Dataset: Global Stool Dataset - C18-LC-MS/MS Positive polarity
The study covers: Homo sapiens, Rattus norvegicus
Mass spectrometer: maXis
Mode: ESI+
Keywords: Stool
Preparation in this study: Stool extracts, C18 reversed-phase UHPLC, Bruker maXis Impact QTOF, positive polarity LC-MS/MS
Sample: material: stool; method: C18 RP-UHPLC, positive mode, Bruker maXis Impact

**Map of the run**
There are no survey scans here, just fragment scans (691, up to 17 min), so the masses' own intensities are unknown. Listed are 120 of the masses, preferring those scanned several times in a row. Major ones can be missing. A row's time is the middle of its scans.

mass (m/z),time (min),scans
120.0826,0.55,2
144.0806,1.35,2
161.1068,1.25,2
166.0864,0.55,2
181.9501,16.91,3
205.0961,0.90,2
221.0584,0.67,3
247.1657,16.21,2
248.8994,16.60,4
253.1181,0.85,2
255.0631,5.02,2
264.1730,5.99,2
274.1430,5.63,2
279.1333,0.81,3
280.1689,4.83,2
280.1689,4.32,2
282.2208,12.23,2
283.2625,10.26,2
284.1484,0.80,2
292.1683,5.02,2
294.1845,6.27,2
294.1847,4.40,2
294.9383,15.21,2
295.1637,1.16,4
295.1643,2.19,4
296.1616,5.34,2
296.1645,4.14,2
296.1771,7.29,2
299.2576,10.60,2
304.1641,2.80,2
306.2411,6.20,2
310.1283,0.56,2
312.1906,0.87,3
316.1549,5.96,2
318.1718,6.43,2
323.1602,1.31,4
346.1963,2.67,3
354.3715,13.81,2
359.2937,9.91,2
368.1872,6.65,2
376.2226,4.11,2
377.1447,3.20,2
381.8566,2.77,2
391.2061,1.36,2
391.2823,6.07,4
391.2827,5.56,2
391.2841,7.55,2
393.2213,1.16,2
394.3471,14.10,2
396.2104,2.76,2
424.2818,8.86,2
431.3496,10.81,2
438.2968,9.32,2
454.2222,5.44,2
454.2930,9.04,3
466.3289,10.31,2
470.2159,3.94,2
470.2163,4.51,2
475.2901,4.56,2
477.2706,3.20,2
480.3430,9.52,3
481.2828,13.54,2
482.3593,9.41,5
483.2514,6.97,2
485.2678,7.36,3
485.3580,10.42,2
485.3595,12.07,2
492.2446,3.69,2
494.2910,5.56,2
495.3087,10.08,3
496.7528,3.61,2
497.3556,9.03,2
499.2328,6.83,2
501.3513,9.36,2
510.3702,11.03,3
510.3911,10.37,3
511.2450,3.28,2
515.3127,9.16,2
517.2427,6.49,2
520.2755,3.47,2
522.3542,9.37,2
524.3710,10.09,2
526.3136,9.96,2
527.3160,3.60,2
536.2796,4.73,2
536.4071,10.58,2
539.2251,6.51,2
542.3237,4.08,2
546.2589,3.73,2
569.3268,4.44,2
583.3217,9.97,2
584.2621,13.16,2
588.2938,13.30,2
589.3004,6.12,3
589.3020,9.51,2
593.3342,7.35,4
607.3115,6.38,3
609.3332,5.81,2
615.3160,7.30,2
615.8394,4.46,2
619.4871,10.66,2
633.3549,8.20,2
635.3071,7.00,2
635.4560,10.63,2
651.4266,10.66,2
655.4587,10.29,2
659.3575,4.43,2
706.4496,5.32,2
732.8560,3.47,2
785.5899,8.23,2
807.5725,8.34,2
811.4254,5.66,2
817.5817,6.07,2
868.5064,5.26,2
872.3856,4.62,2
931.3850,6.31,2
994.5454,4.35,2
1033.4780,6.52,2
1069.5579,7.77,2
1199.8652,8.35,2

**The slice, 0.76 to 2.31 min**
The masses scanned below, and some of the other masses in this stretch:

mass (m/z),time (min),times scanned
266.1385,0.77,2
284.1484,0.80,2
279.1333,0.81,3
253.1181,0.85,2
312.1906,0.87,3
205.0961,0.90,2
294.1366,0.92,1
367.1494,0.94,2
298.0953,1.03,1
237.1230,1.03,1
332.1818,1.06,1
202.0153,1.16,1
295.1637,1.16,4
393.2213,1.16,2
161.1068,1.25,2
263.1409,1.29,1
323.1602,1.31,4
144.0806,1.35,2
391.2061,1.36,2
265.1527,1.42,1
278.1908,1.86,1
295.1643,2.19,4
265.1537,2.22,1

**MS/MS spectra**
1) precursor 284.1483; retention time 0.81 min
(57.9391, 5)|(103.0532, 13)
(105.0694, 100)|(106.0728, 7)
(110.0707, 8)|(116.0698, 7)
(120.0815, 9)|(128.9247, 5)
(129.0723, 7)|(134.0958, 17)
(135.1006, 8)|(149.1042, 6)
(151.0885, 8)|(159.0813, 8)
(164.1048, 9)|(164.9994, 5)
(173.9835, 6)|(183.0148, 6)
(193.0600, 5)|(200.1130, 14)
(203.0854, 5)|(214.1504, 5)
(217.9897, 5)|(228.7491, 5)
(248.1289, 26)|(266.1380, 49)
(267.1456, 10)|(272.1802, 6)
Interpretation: Tentatively 3,4,5,6-tetrahydroxy-2-(2-phenylethylamino)hexanal, O=CC(NCCc1ccccc1)C(O)C(O)C(O)CO or a related isomer (C14H21NO5, [M+H]+).
Structure candidates for C14H21NO5 [M+H]+, most likely first:
  0.40 3,4,5,6-tetrahydroxy-2-(2-phenylethylamino)hexanal, O=CC(NCCc1ccccc1)C(O)C(O)C(O)CO
  0.07 OCC1OC(O)C(NCCc2ccccc2)C(O)C1O (in silico)
  0.03 OCC1C(O)C(O)C(O)C(O)N1CCc1ccccc1
  0.50 other
Peaks:
  103.0532 = C8H7+
  105.0694 = C8H9+
  116.0698 = C5H10NO2+
  134.0958 = C9H12N+
  266.1380 = C14H20NO4+ (loss of H2O)

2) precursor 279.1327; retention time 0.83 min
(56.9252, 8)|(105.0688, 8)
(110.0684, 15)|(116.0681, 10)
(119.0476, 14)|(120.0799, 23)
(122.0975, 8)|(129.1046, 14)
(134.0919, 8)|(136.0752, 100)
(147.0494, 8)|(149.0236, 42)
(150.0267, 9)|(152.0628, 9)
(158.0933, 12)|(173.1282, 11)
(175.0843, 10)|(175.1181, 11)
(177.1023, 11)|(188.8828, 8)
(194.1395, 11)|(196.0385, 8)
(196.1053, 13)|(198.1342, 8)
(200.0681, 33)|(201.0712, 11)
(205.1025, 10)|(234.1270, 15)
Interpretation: Ion C14H19N2O4+, likely [M+H]+ of C14H18N2O4; structure open. Likely class: Carboxylic acids and derivatives. A better scan would help confirm this.
Peaks:
  105.0688 = C8H9+
  119.0476 = C8H7O+
  120.0799 = C8H10N+
  136.0752 = C8H10NO+
  149.0236 = C8H5O3+
  177.1023 = C10H13N2O+
  194.1395 = C11H18N2O+•

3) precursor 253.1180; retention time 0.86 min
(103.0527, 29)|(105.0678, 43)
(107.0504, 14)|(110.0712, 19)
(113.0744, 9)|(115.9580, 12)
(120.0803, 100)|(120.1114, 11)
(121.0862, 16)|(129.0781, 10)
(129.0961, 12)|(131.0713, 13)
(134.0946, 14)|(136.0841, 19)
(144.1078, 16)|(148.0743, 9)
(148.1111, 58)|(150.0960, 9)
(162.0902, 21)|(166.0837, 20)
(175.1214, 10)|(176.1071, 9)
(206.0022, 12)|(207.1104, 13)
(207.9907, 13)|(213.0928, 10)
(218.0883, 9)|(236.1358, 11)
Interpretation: Ion C12H17N2O4+, likely [M+H]+ of C12H16N2O4; structure open.
Peaks:
  103.0527 = C8H7+
  120.0803 = C8H10N+
  131.0713 = C9H9N+•
  148.0743 = C9H10NO+
  148.1111 = C10H14N+
  162.0902 = C10H12NO+ (loss of C2H5NO3)
  175.1214 = C11H15N2+ (loss of CH2O4)
  176.1071 = C11H14NO+ (loss of CH3NO3)

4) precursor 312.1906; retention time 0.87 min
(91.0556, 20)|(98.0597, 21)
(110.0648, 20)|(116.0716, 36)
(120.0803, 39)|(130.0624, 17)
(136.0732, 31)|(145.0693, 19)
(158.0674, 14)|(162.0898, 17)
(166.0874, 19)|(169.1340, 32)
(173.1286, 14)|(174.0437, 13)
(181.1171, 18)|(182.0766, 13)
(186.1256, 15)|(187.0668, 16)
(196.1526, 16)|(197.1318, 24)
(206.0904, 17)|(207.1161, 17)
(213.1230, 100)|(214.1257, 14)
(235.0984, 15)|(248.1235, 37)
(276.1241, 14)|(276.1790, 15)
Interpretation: Tentatively Val-pro-pro, CC(C)C(N)C(=O)N1CCCC1C(=O)N1CCCC1C(=O)O or a related isomer (C15H25N3O4, [M+H]+).

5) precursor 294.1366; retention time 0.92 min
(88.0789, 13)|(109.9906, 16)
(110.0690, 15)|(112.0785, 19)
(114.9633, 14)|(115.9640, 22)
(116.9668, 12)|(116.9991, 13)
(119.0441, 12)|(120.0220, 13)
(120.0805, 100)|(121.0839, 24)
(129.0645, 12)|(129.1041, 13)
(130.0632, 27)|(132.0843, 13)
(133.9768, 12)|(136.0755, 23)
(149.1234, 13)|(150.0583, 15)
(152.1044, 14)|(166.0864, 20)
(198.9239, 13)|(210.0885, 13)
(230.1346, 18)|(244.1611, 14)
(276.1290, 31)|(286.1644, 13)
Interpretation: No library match. Formula: undetermined. Precursor loses C6H10O5 to 132.0843. By mass alone: 136.0755 C8H10NO+, 120.0805 C8H10N+.

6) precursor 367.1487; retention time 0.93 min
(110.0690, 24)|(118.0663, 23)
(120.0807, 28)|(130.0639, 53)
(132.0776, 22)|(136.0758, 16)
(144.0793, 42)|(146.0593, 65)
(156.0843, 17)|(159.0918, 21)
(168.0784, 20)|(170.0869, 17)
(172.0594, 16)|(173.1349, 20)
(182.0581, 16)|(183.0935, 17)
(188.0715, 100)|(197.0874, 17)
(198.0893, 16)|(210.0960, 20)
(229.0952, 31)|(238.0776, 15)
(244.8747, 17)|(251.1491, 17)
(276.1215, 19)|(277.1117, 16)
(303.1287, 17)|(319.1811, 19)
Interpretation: Composition C17H23N2O7+; not identified further.
Peaks:
  120.0807 = C8H10N+
  130.0639 = C9H8N+
  136.0758 = C8H10NO+
  144.0793 = C10H10N+
  146.0593 = C9H8NO+
  159.0918 = C10H11N2+
  168.0784 = C9H12O3+•
  172.0594 = C7H10NO4+
  182.0581 = C12H8NO+
  198.0893 = C13H12NO+
  210.0960 = C7H16NO6+
  229.0952 = C13H13N2O2+
  276.1215 = C15H18NO4+ (loss of C2H5NO3)
  303.1287 = C13H21NO7+•

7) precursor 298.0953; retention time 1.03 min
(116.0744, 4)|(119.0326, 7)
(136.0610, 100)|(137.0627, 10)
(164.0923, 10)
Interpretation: Likely 5'-methylthioadenosine, CSCC1OC(n2cnc3c(N)ncnc32)C(O)C1O or a close isomer (C11H15N5O3S, [M+H]+).
Structure candidates for C11H15N5O3S [M+H]+, most likely first:
  0.48 5'-methylthioadenosine, CSCC1OC(n2cnc3c(N)ncnc32)C(O)C1O
  0.52 other
Peaks:
  136.0610 = C5H6N5+
  164.0923 = C7H10N5+

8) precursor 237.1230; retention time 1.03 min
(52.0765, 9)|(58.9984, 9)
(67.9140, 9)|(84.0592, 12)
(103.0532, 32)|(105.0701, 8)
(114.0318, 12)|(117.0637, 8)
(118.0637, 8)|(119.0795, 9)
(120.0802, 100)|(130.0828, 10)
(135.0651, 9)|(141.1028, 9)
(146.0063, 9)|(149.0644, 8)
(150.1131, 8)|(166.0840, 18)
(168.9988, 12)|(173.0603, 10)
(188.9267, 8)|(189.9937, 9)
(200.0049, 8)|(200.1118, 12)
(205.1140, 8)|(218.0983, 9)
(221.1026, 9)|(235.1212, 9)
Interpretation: Ion C12H17N2O3+, likely [M+H]+ of C12H16N2O3; structure open. Likely class: Carboxylic acids and derivatives.
Structure candidates for C12H16N2O3 [M+H]+, most likely first:
  0.16 beta-Ala-Phe, NCCC(=O)NC(Cc1ccccc1)C(=O)O
  0.04 Ala-phe, CC(N)C(=O)NC(Cc1ccccc1)C(=O)O
  0.80 other
Peaks:
  103.0532 = C8H7+
  105.0701 = C8H9+
  118.0637 = C8H8N+
  120.0802 = C8H10N+
  141.1028 = C7H13N2O+ (loss of C5H4O2)

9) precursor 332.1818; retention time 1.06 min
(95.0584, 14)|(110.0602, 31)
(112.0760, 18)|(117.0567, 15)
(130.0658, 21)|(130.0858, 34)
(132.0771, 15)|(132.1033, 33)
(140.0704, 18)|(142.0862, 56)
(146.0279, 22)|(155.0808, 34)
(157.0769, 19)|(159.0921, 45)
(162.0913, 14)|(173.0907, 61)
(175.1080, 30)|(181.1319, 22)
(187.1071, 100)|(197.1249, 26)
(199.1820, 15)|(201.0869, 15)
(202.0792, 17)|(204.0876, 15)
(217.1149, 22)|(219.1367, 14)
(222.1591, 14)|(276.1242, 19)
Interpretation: Ion C14H26N3O6+, likely [M+H]+ of C14H25N3O6; structure open. A better scan would help confirm this.
Peaks:
  110.0602 = C6H8NO+
  112.0760 = C6H10NO+
  117.0567 = C8H7N+•
  130.0858 = C6H12NO2+
  132.0771 = C4H10N3O2+
  140.0704 = C7H10NO2+
  142.0862 = C7H12NO2+
  155.0808 = C7H11N2O2+
  159.0921 = C10H11N2+
  162.0913 = C10H12NO+
  173.0907 = C7H13N2O3+
  175.1080 = C7H15N2O3+
  181.1319 = C10H17N2O+
  187.1071 = C8H15N2O3+
  201.0869 = C8H13N2O4+
  204.0876 = C11H12N2O2+•
  219.1367 = C12H17N3O+•
  222.1591 = C12H20N3O+

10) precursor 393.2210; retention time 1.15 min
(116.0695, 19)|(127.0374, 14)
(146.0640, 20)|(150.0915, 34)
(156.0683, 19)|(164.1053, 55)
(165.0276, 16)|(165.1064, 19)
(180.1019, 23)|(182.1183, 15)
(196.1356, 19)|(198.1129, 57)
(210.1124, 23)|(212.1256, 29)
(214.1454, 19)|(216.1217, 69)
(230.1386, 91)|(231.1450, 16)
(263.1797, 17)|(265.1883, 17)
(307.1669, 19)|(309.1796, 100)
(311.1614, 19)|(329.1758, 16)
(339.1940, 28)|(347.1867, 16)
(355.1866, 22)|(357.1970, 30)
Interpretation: Ion C17H33N2O8+, likely [M+H]+ of C17H32N2O8; structure open. Likely class: Carboxylic acids and derivatives. A better scan would help confirm this.
Peaks:
  116.0695 = C5H10NO2+
  127.0374 = C6H7O3+
  150.0915 = C9H12NO+
  156.0683 = C10H8N2+•
  164.1053 = C10H14NO+
  180.1019 = C10H14NO2+
  198.1129 = C10H16NO3+
  210.1124 = C11H16NO3+
  214.1454 = C14H18N2+•
  216.1217 = C10H18NO4+
  230.1386 = C11H20NO4+
  265.1883 = C15H25N2O2+
  309.1796 = C16H25N2O4+

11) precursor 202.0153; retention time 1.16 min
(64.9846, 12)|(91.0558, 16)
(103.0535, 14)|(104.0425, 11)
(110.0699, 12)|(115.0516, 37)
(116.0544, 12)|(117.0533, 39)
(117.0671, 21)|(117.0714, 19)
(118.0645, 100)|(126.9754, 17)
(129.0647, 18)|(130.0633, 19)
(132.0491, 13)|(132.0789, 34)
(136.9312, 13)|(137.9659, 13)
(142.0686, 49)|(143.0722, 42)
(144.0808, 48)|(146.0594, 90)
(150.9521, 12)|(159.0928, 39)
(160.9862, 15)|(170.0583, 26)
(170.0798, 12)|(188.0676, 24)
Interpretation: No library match. Formula: undetermined.

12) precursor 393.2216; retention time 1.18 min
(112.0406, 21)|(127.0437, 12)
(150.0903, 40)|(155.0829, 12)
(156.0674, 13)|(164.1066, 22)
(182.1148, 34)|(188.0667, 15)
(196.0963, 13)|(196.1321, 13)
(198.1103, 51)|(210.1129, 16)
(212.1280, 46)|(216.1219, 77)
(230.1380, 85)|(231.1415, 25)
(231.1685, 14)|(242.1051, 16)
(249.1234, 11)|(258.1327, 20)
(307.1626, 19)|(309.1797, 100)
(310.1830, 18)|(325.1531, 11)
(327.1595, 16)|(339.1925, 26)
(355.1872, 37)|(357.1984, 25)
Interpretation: Ion C17H33N2O8+, likely [M+H]+ of C17H32N2O8; structure open. Likely class: Carboxylic acids and derivatives.
Peaks:
  150.0903 = C9H12NO+
  156.0674 = C10H8N2+•
  164.1066 = C10H14NO+
  196.0963 = C10H14NO3+
  196.1321 = C11H18NO2+
  198.1103 = C10H16NO3+
  210.1129 = C11H16NO3+
  212.1280 = C11H18NO3+
  216.1219 = C10H18NO4+
  230.1380 = C11H20NO4+
  231.1685 = C11H23N2O3+
  258.1327 = C12H20NO5+
  307.1626 = C16H23N2O4+
  309.1797 = C16H25N2O4+
  357.1984 = C17H29N2O6+ (loss of 2 H2O)

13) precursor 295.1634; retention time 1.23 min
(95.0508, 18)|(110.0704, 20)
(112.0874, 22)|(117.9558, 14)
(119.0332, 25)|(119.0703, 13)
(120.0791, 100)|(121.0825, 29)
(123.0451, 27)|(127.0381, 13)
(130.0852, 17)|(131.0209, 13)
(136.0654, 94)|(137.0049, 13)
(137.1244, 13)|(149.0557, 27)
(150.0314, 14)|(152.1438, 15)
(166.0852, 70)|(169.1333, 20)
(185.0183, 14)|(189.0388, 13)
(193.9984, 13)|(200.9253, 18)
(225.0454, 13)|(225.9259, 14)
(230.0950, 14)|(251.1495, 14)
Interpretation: Ion formula probably C15H23N2O4+. A better scan would help confirm this.

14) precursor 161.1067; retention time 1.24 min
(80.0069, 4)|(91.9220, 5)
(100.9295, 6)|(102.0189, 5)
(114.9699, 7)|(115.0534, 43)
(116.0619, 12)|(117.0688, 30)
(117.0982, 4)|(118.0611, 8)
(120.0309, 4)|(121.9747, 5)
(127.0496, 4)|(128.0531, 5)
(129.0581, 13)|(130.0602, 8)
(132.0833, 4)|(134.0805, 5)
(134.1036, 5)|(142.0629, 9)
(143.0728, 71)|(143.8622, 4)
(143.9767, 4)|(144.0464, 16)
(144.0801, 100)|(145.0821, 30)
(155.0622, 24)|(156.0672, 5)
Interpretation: Likely Tryptamine, NCCc1c[nH]c2ccccc12 (C10H12N2, [M+H]+). Likely class: Indoles and derivatives. A better scan would help confirm this.
Structure candidates for C10H12N2 [M+H]+, most likely first:
  0.78 Tryptamine, NCCc1c[nH]c2ccccc12
  0.22 other
Peaks:
  115.0534 = C9H7+ (loss of CH6N2)
  116.0619 = C9H8+•
  117.0688 = C9H9+ (loss of CH4N2)
  143.0728 = C10H9N+•
  144.0801 = C10H10N+ (loss of NH3)

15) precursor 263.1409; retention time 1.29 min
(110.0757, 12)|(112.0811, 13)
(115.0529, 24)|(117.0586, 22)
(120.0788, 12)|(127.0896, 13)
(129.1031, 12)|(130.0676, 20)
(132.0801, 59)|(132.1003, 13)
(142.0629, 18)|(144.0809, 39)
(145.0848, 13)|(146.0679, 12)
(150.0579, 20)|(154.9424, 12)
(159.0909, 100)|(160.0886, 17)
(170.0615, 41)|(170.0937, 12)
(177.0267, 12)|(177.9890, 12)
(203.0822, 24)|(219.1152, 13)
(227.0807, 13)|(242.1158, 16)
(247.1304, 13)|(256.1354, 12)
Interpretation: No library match. Formula: undetermined. By mass alone: 144.0809 C10H10N+.

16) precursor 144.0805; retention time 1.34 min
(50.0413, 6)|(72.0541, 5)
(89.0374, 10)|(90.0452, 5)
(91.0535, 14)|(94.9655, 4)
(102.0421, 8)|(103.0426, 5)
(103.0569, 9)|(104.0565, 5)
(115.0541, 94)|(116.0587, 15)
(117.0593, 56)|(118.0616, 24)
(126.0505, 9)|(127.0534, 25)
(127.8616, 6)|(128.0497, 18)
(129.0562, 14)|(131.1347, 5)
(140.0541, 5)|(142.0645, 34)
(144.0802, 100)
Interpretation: Composition C10H10N+; not identified further. Likely class: Indoles and derivatives.
Peaks:
  89.0374 = C7H5+ (loss of C3H5N)
  91.0535 = C7H7+ (loss of C3H3N)
  115.0541 = C9H7+ (loss of CH3N)
  127.0534 = C10H7+ (loss of NH3)
  128.0497 = C9H6N+ (loss of CH4)
  129.0562 = C9H7N+•
  144.0802 = precursor

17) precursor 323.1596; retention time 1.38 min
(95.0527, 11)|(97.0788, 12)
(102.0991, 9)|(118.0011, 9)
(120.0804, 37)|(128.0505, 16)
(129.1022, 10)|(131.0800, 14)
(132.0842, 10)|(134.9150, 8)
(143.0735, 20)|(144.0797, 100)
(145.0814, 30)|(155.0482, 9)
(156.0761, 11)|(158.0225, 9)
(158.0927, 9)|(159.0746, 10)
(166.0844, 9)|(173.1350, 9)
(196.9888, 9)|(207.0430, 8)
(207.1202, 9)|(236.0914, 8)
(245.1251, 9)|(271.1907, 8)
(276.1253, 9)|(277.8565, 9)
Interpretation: Ion formula probably C16H23N2O5+.
Peaks:
  120.0804 = C8H10N+
  129.1022 = C6H13N2O+
  131.0800 = C5H11N2O2+
  143.0735 = C10H9N+•
  144.0797 = C10H10N+
  155.0482 = C11H7O+
  159.0746 = C6H11N2O3+
  166.0844 = C9H12NO2+
  236.0914 = C12H14NO4+ (loss of C4H9NO)

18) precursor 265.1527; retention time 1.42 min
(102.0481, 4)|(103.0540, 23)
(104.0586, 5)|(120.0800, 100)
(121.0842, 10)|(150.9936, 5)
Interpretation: Ion C14H21N2O3+, likely [M+H]+ of C14H20N2O3; structure open. Likely class: Carboxylic acids and derivatives.
Peaks:
  103.0540 = C8H7+
  120.0800 = C8H10N+

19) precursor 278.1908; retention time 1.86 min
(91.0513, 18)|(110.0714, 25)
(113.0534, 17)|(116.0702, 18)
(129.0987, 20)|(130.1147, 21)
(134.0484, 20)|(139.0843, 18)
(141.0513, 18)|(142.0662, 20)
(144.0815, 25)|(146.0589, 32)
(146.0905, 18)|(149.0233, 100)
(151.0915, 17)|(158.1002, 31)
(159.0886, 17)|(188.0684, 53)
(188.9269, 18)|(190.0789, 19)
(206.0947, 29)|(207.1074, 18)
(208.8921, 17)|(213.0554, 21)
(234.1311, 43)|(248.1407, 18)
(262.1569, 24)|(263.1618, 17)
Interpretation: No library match. Formula: undetermined. By mass alone: 116.0702 C5H10NO2+.

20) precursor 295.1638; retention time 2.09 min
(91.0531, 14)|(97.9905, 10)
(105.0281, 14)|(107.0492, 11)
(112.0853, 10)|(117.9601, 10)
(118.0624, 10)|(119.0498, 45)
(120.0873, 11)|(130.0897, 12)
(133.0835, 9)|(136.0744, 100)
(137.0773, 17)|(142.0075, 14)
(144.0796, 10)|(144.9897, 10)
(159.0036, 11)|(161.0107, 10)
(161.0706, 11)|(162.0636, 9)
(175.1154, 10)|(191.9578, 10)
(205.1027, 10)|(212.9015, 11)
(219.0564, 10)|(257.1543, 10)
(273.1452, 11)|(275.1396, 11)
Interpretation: Ion formula probably C15H23N2O4+.
Peaks:
  91.0531 = C7H7+
  105.0281 = C2H5N2O3+
  107.0492 = C7H7O+
  119.0498 = C8H7O+
  136.0744 = C8H10NO+
  144.0796 = C10H10N+
  161.0706 = C9H9N2O+

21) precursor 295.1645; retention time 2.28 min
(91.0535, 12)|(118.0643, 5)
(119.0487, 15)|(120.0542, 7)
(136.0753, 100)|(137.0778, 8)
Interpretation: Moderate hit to H-Tyr-Leu-OH, CC(C)CC(NC(=O)C(N)Cc1ccc(O)cc1)C(=O)O; C15H22N2O4 as [M+H]+. The formula is firmer than the structure. Could also be H-Tyr-Ile-OH (CCC(C)C(NC(=O)C(N)Cc1ccc(O)cc1)C(=O)O). Class: Organic acids and derivatives / Carboxylic acids and derivatives.
Peaks:
  91.0535 = C7H7+
  119.0487 = C8H7O+
  136.0753 = C8H10NO+

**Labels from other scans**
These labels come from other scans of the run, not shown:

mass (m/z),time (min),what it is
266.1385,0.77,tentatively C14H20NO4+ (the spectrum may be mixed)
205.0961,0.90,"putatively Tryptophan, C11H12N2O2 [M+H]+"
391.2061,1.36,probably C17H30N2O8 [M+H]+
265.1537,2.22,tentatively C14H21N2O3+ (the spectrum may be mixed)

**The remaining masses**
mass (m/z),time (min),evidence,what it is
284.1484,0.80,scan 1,"tentatively 3,4,5,6-tetrahydroxy-2-(2-phenylethylamino)hexanal or an isomer, C14H21NO5 [M+H]+"
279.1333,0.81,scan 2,probably C14H18N2O4 [M+H]+
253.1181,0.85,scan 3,probably C12H16N2O4 [M+H]+
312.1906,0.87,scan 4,"tentatively Val-pro-pro or an isomer, C15H25N3O4 [M+H]+"
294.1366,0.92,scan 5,not assigned
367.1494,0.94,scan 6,C17H23N2O7+
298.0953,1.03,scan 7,"likely 5'-methylthioadenosine or an isomer, C11H15N5O3S [M+H]+"
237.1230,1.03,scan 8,probably C12H16N2O3 [M+H]+
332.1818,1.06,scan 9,probably C14H25N3O6 [M+H]+
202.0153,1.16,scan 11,not assigned
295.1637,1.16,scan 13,tentatively C15H23N2O4+
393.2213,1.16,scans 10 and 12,probably C17H32N2O8 [M+H]+
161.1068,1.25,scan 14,"likely Tryptamine, C10H12N2 [M+H]+"
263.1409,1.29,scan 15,not assigned
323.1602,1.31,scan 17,tentatively C16H23N2O5+
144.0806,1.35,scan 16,C10H10N+
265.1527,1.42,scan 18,probably C14H20N2O3 [M+H]+
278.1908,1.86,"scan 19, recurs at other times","not assigned (perhaps background, or a peak's tail)"
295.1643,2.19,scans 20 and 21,"tentatively H-Tyr-Leu-OH or an isomer, C15H22N2O4 [M+H]+"